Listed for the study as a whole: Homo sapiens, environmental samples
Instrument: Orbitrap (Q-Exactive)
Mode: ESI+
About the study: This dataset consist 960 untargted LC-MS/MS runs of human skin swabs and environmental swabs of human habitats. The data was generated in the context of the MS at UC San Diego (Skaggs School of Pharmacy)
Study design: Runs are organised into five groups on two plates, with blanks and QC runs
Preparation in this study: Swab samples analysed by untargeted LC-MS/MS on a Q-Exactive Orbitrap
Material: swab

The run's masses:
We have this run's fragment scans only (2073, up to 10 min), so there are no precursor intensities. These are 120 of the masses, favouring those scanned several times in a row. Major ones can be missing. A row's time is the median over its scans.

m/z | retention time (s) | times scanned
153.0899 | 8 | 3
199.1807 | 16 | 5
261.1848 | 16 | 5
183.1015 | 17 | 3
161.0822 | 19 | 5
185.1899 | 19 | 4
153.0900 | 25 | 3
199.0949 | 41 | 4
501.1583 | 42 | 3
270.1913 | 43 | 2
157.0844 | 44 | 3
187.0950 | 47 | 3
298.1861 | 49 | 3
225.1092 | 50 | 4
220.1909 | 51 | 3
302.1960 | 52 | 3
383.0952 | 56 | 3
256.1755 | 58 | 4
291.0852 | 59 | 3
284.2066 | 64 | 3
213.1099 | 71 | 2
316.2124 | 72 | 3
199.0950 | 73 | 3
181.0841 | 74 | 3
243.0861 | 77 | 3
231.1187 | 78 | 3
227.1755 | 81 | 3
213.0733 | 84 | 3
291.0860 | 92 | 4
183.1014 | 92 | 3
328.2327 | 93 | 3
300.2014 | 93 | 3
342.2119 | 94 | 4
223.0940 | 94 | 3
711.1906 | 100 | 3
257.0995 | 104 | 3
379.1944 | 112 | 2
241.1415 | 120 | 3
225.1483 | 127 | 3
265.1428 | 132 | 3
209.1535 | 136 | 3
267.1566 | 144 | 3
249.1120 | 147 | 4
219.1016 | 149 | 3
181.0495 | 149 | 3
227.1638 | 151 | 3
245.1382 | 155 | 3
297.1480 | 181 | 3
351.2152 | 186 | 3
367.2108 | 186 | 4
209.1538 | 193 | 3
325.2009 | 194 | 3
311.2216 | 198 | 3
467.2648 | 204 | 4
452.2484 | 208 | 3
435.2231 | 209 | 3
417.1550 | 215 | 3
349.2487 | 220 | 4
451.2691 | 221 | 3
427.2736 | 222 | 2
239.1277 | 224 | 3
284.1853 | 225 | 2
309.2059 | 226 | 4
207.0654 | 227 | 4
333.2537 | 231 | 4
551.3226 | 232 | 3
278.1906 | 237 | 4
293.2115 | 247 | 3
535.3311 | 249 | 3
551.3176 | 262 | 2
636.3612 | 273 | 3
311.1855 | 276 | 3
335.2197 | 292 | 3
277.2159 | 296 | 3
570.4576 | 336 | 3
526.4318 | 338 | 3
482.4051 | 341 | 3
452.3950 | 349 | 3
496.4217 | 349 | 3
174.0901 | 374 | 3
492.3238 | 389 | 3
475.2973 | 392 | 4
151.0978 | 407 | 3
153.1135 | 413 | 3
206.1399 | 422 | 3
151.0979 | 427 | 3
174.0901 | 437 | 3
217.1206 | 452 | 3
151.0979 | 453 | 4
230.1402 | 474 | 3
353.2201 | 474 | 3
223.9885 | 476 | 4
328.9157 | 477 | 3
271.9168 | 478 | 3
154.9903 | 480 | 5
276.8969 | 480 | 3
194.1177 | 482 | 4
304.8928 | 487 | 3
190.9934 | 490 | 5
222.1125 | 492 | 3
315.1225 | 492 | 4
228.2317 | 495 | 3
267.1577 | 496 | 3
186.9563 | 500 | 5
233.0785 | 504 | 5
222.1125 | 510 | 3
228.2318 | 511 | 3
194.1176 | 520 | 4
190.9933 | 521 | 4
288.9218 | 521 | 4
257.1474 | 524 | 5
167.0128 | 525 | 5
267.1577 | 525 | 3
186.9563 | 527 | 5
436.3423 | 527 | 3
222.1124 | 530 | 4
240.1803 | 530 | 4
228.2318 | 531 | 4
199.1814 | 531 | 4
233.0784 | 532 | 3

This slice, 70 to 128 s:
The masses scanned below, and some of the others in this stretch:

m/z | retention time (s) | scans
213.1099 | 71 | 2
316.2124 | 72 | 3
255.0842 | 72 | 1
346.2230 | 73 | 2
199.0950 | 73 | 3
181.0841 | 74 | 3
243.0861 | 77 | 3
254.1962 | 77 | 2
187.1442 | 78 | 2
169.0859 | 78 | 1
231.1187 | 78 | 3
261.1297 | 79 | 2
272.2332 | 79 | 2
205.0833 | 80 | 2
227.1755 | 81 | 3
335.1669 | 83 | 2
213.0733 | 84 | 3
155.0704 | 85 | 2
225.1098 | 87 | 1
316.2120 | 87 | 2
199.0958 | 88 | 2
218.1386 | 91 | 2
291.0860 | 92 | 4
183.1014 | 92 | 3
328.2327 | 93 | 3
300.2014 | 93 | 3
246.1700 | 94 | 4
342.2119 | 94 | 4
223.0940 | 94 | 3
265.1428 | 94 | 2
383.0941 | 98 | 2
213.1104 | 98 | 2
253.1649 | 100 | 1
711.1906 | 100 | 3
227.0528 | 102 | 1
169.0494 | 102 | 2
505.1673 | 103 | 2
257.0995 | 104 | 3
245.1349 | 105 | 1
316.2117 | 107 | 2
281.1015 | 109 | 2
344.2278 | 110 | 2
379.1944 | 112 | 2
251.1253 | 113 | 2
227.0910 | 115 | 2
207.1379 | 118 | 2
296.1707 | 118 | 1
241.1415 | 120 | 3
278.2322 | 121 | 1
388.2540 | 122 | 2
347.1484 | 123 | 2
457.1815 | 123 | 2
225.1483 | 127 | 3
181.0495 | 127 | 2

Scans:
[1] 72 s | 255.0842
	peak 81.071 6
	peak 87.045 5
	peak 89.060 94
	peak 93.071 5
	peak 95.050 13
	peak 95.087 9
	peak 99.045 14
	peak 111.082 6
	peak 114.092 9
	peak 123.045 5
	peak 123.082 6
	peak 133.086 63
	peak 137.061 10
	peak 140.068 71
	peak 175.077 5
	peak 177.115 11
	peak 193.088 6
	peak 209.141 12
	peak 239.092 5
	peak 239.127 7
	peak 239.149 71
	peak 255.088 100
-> Small ions: 89.060 C4H9O2+, 87.045 C4H7O2+, 81.071 C6H9+. Often a marker: 89.060 (polyethylene glycol unit); isomers are possible.

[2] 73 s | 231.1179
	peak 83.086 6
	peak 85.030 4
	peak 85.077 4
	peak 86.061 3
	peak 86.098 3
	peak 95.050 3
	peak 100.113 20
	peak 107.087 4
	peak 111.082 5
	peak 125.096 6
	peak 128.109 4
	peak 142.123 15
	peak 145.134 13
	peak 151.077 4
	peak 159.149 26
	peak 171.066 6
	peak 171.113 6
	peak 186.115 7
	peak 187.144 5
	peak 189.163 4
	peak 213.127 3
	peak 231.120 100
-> Small ions: 100.113 C6H14N+, 83.086 C6H11+.

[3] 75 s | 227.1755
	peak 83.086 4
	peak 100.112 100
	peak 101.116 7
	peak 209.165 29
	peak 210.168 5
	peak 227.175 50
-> Ion formula C12H23N2O2+; adduct and structure open. Estimated probability 1.00.
Peak formulas, by exact mass:
83.086 = C6H11+ loss of C6H12N2O2
100.112 = C6H14N+ loss of C6H9NO2
209.165 = C12H21N2O+ loss of H2O
227.175 = C12H23N2O2+ (precursor)

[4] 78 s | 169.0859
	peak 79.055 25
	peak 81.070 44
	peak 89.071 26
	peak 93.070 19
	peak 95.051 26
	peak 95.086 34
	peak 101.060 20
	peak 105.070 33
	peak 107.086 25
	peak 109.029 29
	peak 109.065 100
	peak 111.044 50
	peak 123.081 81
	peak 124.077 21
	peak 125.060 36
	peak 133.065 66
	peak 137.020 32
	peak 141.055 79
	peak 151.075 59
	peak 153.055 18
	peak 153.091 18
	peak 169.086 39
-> Ion formula C9H13O3+; adduct and structure open. Estimated probability 1.00.
Peak formulas, by exact mass:
79.055 = C6H7+ loss of C3H6O3
81.070 = C6H9+ loss of C3H4O3
93.070 = C7H9+ loss of C2H4O3
95.086 = C7H11+ loss of C2H2O3
101.060 = C5H9O2+ loss of C4H4O
105.070 = C8H9+ loss of CH2O2 + H2O
107.086 = C8H11+ loss of CH2O3
109.029 = C6H5O2+ loss of C3H8O
109.065 = C7H9O+ loss of C2H4O2
111.044 = C6H7O2+ loss of C3H6O
123.081 = C8H11O+ loss of CH2O2
125.060 = C7H9O2+ loss of C2H4O
133.065 = C9H9O+ loss of 2 H2O
141.055 = C7H9O3+ loss of C2H4
151.075 = C9H11O2+ loss of H2O
153.055 = C8H9O3+ loss of CH4
169.086 = C9H13O3+ (precursor)

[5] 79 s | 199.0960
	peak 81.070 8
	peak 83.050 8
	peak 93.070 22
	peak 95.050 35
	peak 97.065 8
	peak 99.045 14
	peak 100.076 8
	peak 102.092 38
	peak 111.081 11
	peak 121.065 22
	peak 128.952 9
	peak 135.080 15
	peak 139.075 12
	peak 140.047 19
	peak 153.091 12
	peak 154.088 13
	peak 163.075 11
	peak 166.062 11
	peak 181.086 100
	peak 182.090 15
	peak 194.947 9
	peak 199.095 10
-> Ion C10H15O4+, likely [M+H]+ of C10H14O4; structure open. Estimated probability 0.93.
Peak formulas, by exact mass:
81.070 = C6H9+ loss of C4H6O4
83.050 = C5H7O+ loss of C5H8O3
93.070 = C7H9+ loss of C3H6O4
95.050 = C6H7O+ loss of C4H8O3
97.065 = C6H9O+ loss of C4H6O3
99.045 = C5H7O2+ loss of C5H8O2
111.081 = C7H11O+ loss of C3H4O3
121.065 = C8H9O+ loss of C2H6O3
135.080 = C9H11O+ loss of CH2O2 + H2O
139.075 = C8H11O2+ loss of C2H4O2
140.047 = C7H8O3+•
153.091 = C9H13O2+ loss of CH2O2
163.075 = C10H11O2+ loss of 2 H2O
166.062 = C9H10O3+•
181.086 = C10H13O3+ loss of H2O
199.095 = C10H15O4+ (precursor)

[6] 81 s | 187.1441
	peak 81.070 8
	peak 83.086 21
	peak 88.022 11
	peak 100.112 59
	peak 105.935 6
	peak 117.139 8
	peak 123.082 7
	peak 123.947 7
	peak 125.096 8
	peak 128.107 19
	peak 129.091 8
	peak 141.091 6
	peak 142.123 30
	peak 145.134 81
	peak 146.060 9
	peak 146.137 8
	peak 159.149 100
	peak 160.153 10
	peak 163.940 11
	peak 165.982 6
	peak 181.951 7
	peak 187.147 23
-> Ion formula C9H19N2O2+; adduct and structure open. Estimated probability 1.00. Class: Carboxylic acids and derivatives.
Peak formulas, by exact mass:
81.070 = C6H9+ loss of C3H10N2O2
83.086 = C6H11+ loss of C3H8N2O2
100.112 = C6H14N+ loss of C3H5NO2
117.139 = C6H17N2+ loss of C3H2O2
125.096 = C8H13O+ loss of CH6N2O
128.107 = C7H14NO+ loss of C2H5NO
129.091 = C7H13O2+ loss of C2H6N2
141.091 = C8H13O2+ loss of CH6N2
142.123 = C8H16NO+ loss of CH3NO
145.134 = C7H17N2O+ loss of C2H2O
159.149 = C8H19N2O+ loss of CO

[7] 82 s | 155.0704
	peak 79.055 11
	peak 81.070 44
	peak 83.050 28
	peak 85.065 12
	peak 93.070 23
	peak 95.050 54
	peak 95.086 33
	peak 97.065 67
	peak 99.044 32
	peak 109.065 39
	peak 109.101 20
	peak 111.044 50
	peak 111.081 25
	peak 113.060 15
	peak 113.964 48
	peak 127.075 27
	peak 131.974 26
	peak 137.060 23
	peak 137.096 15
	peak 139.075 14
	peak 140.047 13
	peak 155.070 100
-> Ion formula C8H11O3+; adduct and structure open. Estimated probability 1.00.
Peak formulas, by exact mass:
79.055 = C6H7+ loss of C2H4O3
81.070 = C6H9+ loss of C2H2O3
83.050 = C5H7O+ loss of C3H4O2
85.065 = C5H9O+ loss of C3H2O2
93.070 = C7H9+ loss of CH2O3
95.050 = C6H7O+ loss of C2H4O2
97.065 = C6H9O+ loss of C2H2O2
99.044 = C5H7O2+ loss of C3H4O
109.065 = C7H9O+ loss of CH2O2
111.044 = C6H7O2+ loss of C2H4O
111.081 = C7H11O+ loss of CO2
113.060 = C6H9O2+ loss of C2H2O
127.075 = C7H11O2+ loss of CO
137.060 = C8H9O2+ loss of H2O
140.047 = C7H8O3+•
155.070 = C8H11O3+ (precursor)

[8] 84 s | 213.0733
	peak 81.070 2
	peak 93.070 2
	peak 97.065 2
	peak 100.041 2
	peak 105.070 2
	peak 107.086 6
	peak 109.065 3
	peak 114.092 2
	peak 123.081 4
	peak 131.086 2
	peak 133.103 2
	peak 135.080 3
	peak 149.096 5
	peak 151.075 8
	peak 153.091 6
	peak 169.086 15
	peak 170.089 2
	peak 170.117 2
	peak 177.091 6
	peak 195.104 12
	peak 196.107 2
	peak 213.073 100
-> Best ion formula, uncertain: C8H14NaO5+. Another ion of the same compound would help confirm this.

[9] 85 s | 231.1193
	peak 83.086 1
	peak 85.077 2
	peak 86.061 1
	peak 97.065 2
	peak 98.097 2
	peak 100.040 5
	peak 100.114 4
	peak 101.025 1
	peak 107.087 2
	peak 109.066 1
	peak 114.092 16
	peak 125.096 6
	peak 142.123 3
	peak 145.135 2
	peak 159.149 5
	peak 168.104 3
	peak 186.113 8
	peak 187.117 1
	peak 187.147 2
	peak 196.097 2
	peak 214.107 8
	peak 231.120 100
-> No annotation.

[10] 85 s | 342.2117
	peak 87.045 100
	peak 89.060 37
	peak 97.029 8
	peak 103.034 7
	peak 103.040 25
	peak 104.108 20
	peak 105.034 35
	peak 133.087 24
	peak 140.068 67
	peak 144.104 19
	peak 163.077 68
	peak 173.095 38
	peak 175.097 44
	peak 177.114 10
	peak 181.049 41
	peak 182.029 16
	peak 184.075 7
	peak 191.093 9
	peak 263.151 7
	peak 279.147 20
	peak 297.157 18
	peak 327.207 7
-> Ion formula C14H32NO8+; adduct and structure open. This scan alone may not settle the call.

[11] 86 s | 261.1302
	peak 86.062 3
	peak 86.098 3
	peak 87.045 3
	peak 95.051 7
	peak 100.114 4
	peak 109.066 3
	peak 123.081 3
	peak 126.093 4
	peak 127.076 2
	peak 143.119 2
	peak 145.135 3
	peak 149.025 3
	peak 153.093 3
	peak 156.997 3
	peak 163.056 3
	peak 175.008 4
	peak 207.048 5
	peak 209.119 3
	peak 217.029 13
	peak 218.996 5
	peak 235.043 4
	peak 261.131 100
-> Small ions: 123.081 C8H11O+.

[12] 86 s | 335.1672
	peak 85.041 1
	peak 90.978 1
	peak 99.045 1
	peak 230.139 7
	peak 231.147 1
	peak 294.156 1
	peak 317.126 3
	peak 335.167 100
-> Ion formula C13H28NaO8+; adduct and structure open. Another ion of the same compound would help confirm this.

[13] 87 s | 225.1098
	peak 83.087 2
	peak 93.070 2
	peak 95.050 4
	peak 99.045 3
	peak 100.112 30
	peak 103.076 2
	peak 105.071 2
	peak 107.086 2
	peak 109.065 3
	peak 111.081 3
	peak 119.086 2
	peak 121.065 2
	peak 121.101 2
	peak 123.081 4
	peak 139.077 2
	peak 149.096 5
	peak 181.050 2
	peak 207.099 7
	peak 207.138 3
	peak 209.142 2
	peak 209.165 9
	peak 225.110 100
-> Best ion formula, uncertain: C10H18NaO4+.

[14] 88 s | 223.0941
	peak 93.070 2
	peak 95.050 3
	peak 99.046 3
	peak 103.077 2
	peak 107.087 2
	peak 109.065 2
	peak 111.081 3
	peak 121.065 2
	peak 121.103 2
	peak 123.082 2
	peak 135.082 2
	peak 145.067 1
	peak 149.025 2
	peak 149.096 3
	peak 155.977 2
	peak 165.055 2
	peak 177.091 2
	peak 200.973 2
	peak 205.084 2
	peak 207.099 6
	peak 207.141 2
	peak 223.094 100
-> Ion formula C10H16NaO4+; adduct and structure open. This scan alone may not settle the call.

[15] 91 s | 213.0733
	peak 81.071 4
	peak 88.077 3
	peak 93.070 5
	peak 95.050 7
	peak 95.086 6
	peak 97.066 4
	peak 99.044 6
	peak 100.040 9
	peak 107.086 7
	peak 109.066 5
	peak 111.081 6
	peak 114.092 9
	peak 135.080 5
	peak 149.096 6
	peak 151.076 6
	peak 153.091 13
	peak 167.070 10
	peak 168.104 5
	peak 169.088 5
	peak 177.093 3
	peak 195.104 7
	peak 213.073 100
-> Best ion formula, uncertain: C8H14NaO5+. Another ion of the same compound would help confirm this.

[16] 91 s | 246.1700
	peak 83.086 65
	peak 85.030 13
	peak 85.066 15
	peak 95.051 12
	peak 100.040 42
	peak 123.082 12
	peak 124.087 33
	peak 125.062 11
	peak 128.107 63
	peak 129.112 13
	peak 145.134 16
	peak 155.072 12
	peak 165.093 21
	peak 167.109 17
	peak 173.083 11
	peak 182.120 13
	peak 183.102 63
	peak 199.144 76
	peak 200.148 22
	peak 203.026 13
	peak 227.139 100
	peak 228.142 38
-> Best ion formula, uncertain: C12H24NO4+.

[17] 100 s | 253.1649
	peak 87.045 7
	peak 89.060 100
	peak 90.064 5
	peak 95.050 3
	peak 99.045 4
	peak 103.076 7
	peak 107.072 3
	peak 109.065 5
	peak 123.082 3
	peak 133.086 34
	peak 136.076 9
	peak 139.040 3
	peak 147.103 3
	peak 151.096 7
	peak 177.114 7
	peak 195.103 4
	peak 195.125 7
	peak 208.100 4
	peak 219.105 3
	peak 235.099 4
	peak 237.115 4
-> Ion C11H25O6+, likely [M+H]+ of C11H24O6; structure open. Estimated probability 0.92.
Peak formulas, by exact mass:
87.045 = C4H7O2+
89.060 = C4H9O2+ loss of C7H16O4
103.076 = C5H11O2+ loss of C6H14O4
109.065 = C7H9O+
151.096 = C6H15O4+ loss of C5H10O2

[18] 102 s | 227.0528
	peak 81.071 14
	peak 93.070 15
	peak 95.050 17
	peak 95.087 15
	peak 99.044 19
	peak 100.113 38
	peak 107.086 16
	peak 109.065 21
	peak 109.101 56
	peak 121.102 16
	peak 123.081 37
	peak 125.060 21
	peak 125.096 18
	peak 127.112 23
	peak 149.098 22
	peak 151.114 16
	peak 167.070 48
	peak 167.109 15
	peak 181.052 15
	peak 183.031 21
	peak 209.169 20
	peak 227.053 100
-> Small ions: 125.060 C7H9O2+, 99.044 C5H7O2+, 95.050 C6H7O+.

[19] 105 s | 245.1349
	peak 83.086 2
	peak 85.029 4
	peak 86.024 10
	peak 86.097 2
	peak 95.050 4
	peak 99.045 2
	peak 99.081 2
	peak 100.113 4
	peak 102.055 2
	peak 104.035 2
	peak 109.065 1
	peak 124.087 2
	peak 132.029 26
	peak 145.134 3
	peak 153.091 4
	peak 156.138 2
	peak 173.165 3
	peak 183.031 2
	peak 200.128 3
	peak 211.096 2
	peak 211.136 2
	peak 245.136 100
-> Small ions: 83.086 C6H11+.

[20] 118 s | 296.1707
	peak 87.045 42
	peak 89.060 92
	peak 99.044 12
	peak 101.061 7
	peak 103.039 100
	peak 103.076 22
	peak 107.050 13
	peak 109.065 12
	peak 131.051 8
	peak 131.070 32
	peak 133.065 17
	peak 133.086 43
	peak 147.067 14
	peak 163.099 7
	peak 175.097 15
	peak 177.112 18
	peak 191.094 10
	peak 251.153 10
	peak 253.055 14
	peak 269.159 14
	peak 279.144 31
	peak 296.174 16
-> Ion C12H26NO7+, likely [M+NH4]+ of C12H22O7; structure open. Estimated probability 0.94.
Peak formulas, by exact mass:
87.045 = C4H7O2+
89.060 = C4H9O2+
99.044 = C5H7O2+
103.039 = C4H7O3+ loss of C8H19NO4
103.076 = C5H11O2+ loss of C7H15NO5
107.050 = C7H7O+
109.065 = C7H9O+
131.070 = C6H11O3+ loss of C6H15NO4
133.065 = C9H9O+
175.097 = C8H15O4+ loss of C4H11NO3
177.112 = C8H17O4+ loss of C4H9NO3
191.094 = C11H13NO2+•
269.159 = C11H25O7+ loss of HCN
279.144 = C12H23O7+ loss of NH3
Possible structures for C12H22O7 [M+NH4]+ (probability):
1,4,7,10,13,16-hexaoxacyclooctadecan-2-one, O=C1COCCOCCOCCOCCOCCO1, p=0.49
something else, p=0.51

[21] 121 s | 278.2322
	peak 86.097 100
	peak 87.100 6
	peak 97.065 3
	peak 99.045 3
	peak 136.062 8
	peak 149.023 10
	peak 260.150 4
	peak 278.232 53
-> Best ion formula, uncertain: C14H32NO4+. Estimated probability 0.68.
Peak formulas, by exact mass:
86.097 = C5H12N+ loss of C9H20O4
278.232 = C14H32NO4+ (precursor)

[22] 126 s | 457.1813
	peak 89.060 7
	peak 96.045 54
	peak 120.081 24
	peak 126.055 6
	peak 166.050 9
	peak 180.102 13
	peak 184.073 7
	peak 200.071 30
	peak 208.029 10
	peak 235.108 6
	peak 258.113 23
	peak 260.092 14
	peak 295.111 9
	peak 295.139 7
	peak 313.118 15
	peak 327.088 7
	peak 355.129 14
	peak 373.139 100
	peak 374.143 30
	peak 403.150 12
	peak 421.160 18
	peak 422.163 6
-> Ion C20H29N2O10+, likely [M+H]+ of C20H28N2O10; structure open. Estimated probability 0.84. Class: Carboxylic acids and derivatives. This scan alone may not settle the call.
Peak formulas, by exact mass:
89.060 = C4H9O2+
96.045 = C5H6NO+
120.081 = C8H10N+
126.055 = C6H8NO2+
166.050 = C8H8NO3+
180.102 = C10H14NO2+
200.071 = C12H10NO2+
235.108 = C12H15N2O3+
258.113 = C15H16NO3+ loss of C5H13NO7
260.092 = C14H14NO4+ loss of C6H15NO6
295.139 = C12H23O8+ loss of C8H6N2O2
313.118 = C17H17N2O4+
327.088 = C18H15O6+
355.129 = C19H19N2O5+
373.139 = C19H21N2O6+
403.150 = C20H23N2O7+ loss of 3 H2O
421.160 = C20H25N2O8+ loss of 2 H2O
Possible structures for C20H28N2O10 [M+H]+ (probability):
COC(=O)C(Cc1ccccc1)NC(=O)C(CC(=O)O)NCC(=O)C(O)C(O)C(O)CO (in silico), p=0.14
COC(=O)C(Cc1ccccc1)NC(=O)C(N)CC(=O)OC(C=O)C(O)C(O)C(O)CO, p=0.04
COC(=O)C(Cc1ccccc1)NC(=O)C(N)CC(=O)OCC(=O)C(O)C(O)C(O)CO, p=0.03
something else, p=0.79

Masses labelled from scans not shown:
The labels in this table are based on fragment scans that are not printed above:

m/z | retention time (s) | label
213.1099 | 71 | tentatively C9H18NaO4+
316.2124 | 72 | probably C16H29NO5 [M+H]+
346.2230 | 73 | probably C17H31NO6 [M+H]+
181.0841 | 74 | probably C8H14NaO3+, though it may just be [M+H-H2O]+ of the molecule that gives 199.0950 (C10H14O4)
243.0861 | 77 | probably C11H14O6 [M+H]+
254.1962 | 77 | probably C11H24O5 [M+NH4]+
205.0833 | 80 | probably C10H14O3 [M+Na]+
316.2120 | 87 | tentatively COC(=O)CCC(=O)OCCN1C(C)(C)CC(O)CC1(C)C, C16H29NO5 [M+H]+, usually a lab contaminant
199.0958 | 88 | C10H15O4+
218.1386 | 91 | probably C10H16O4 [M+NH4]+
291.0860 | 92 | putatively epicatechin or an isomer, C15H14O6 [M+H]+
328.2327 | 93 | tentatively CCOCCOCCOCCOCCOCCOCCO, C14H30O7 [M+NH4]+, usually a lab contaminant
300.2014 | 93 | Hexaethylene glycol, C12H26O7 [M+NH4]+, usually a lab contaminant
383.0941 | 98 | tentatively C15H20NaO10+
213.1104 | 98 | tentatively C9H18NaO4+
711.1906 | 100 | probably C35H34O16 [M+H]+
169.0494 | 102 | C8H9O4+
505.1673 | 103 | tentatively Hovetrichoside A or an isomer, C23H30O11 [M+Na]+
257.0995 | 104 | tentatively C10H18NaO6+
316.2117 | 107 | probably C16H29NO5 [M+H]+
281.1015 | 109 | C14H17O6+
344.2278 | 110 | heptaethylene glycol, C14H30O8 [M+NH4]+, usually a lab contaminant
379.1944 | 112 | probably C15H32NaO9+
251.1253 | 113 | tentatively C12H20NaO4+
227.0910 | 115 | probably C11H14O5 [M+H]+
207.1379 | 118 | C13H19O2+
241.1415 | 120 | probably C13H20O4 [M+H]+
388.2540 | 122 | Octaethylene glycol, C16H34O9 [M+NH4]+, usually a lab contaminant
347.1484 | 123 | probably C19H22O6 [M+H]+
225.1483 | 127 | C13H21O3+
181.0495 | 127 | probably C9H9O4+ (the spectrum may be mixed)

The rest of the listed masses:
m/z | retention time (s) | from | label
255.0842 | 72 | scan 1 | unknown
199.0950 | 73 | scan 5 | probably C10H14O4 [M+H]+
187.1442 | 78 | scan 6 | C9H19N2O2+
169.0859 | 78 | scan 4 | C9H13O3+
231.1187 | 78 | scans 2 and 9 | unknown
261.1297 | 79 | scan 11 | unknown
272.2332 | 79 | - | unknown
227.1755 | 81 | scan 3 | C12H23N2O2+
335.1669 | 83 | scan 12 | probably C13H28NaO8+
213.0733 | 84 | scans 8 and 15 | tentatively C8H14NaO5+
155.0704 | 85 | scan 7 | C8H11O3+
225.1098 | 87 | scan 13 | tentatively C10H18NaO4+
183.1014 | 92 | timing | probably [M+H-H2O]+ of the molecule that gives 218.1386 (C10H16O4)
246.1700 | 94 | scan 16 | tentatively C12H24NO4+
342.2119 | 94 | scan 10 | probably C14H32NO8+
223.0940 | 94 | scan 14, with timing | probably [M+Na]+ of the molecule that gives 218.1386 (C10H16O4)
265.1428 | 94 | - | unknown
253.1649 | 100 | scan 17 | probably C11H24O6 [M+H]+
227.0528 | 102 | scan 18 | unknown
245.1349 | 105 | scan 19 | unknown
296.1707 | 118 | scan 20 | probably C12H22O7 [M+NH4]+
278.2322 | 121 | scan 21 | tentatively C14H32NO4+
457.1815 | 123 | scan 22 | probably C20H28N2O10 [M+H]+

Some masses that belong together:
- At 91 s, 3 masses probably come from one molecule, C10H16O4: 218.1386 [M+NH4]+, 223.0940 [M+Na]+ and 183.1014 [M+H-H2O]+.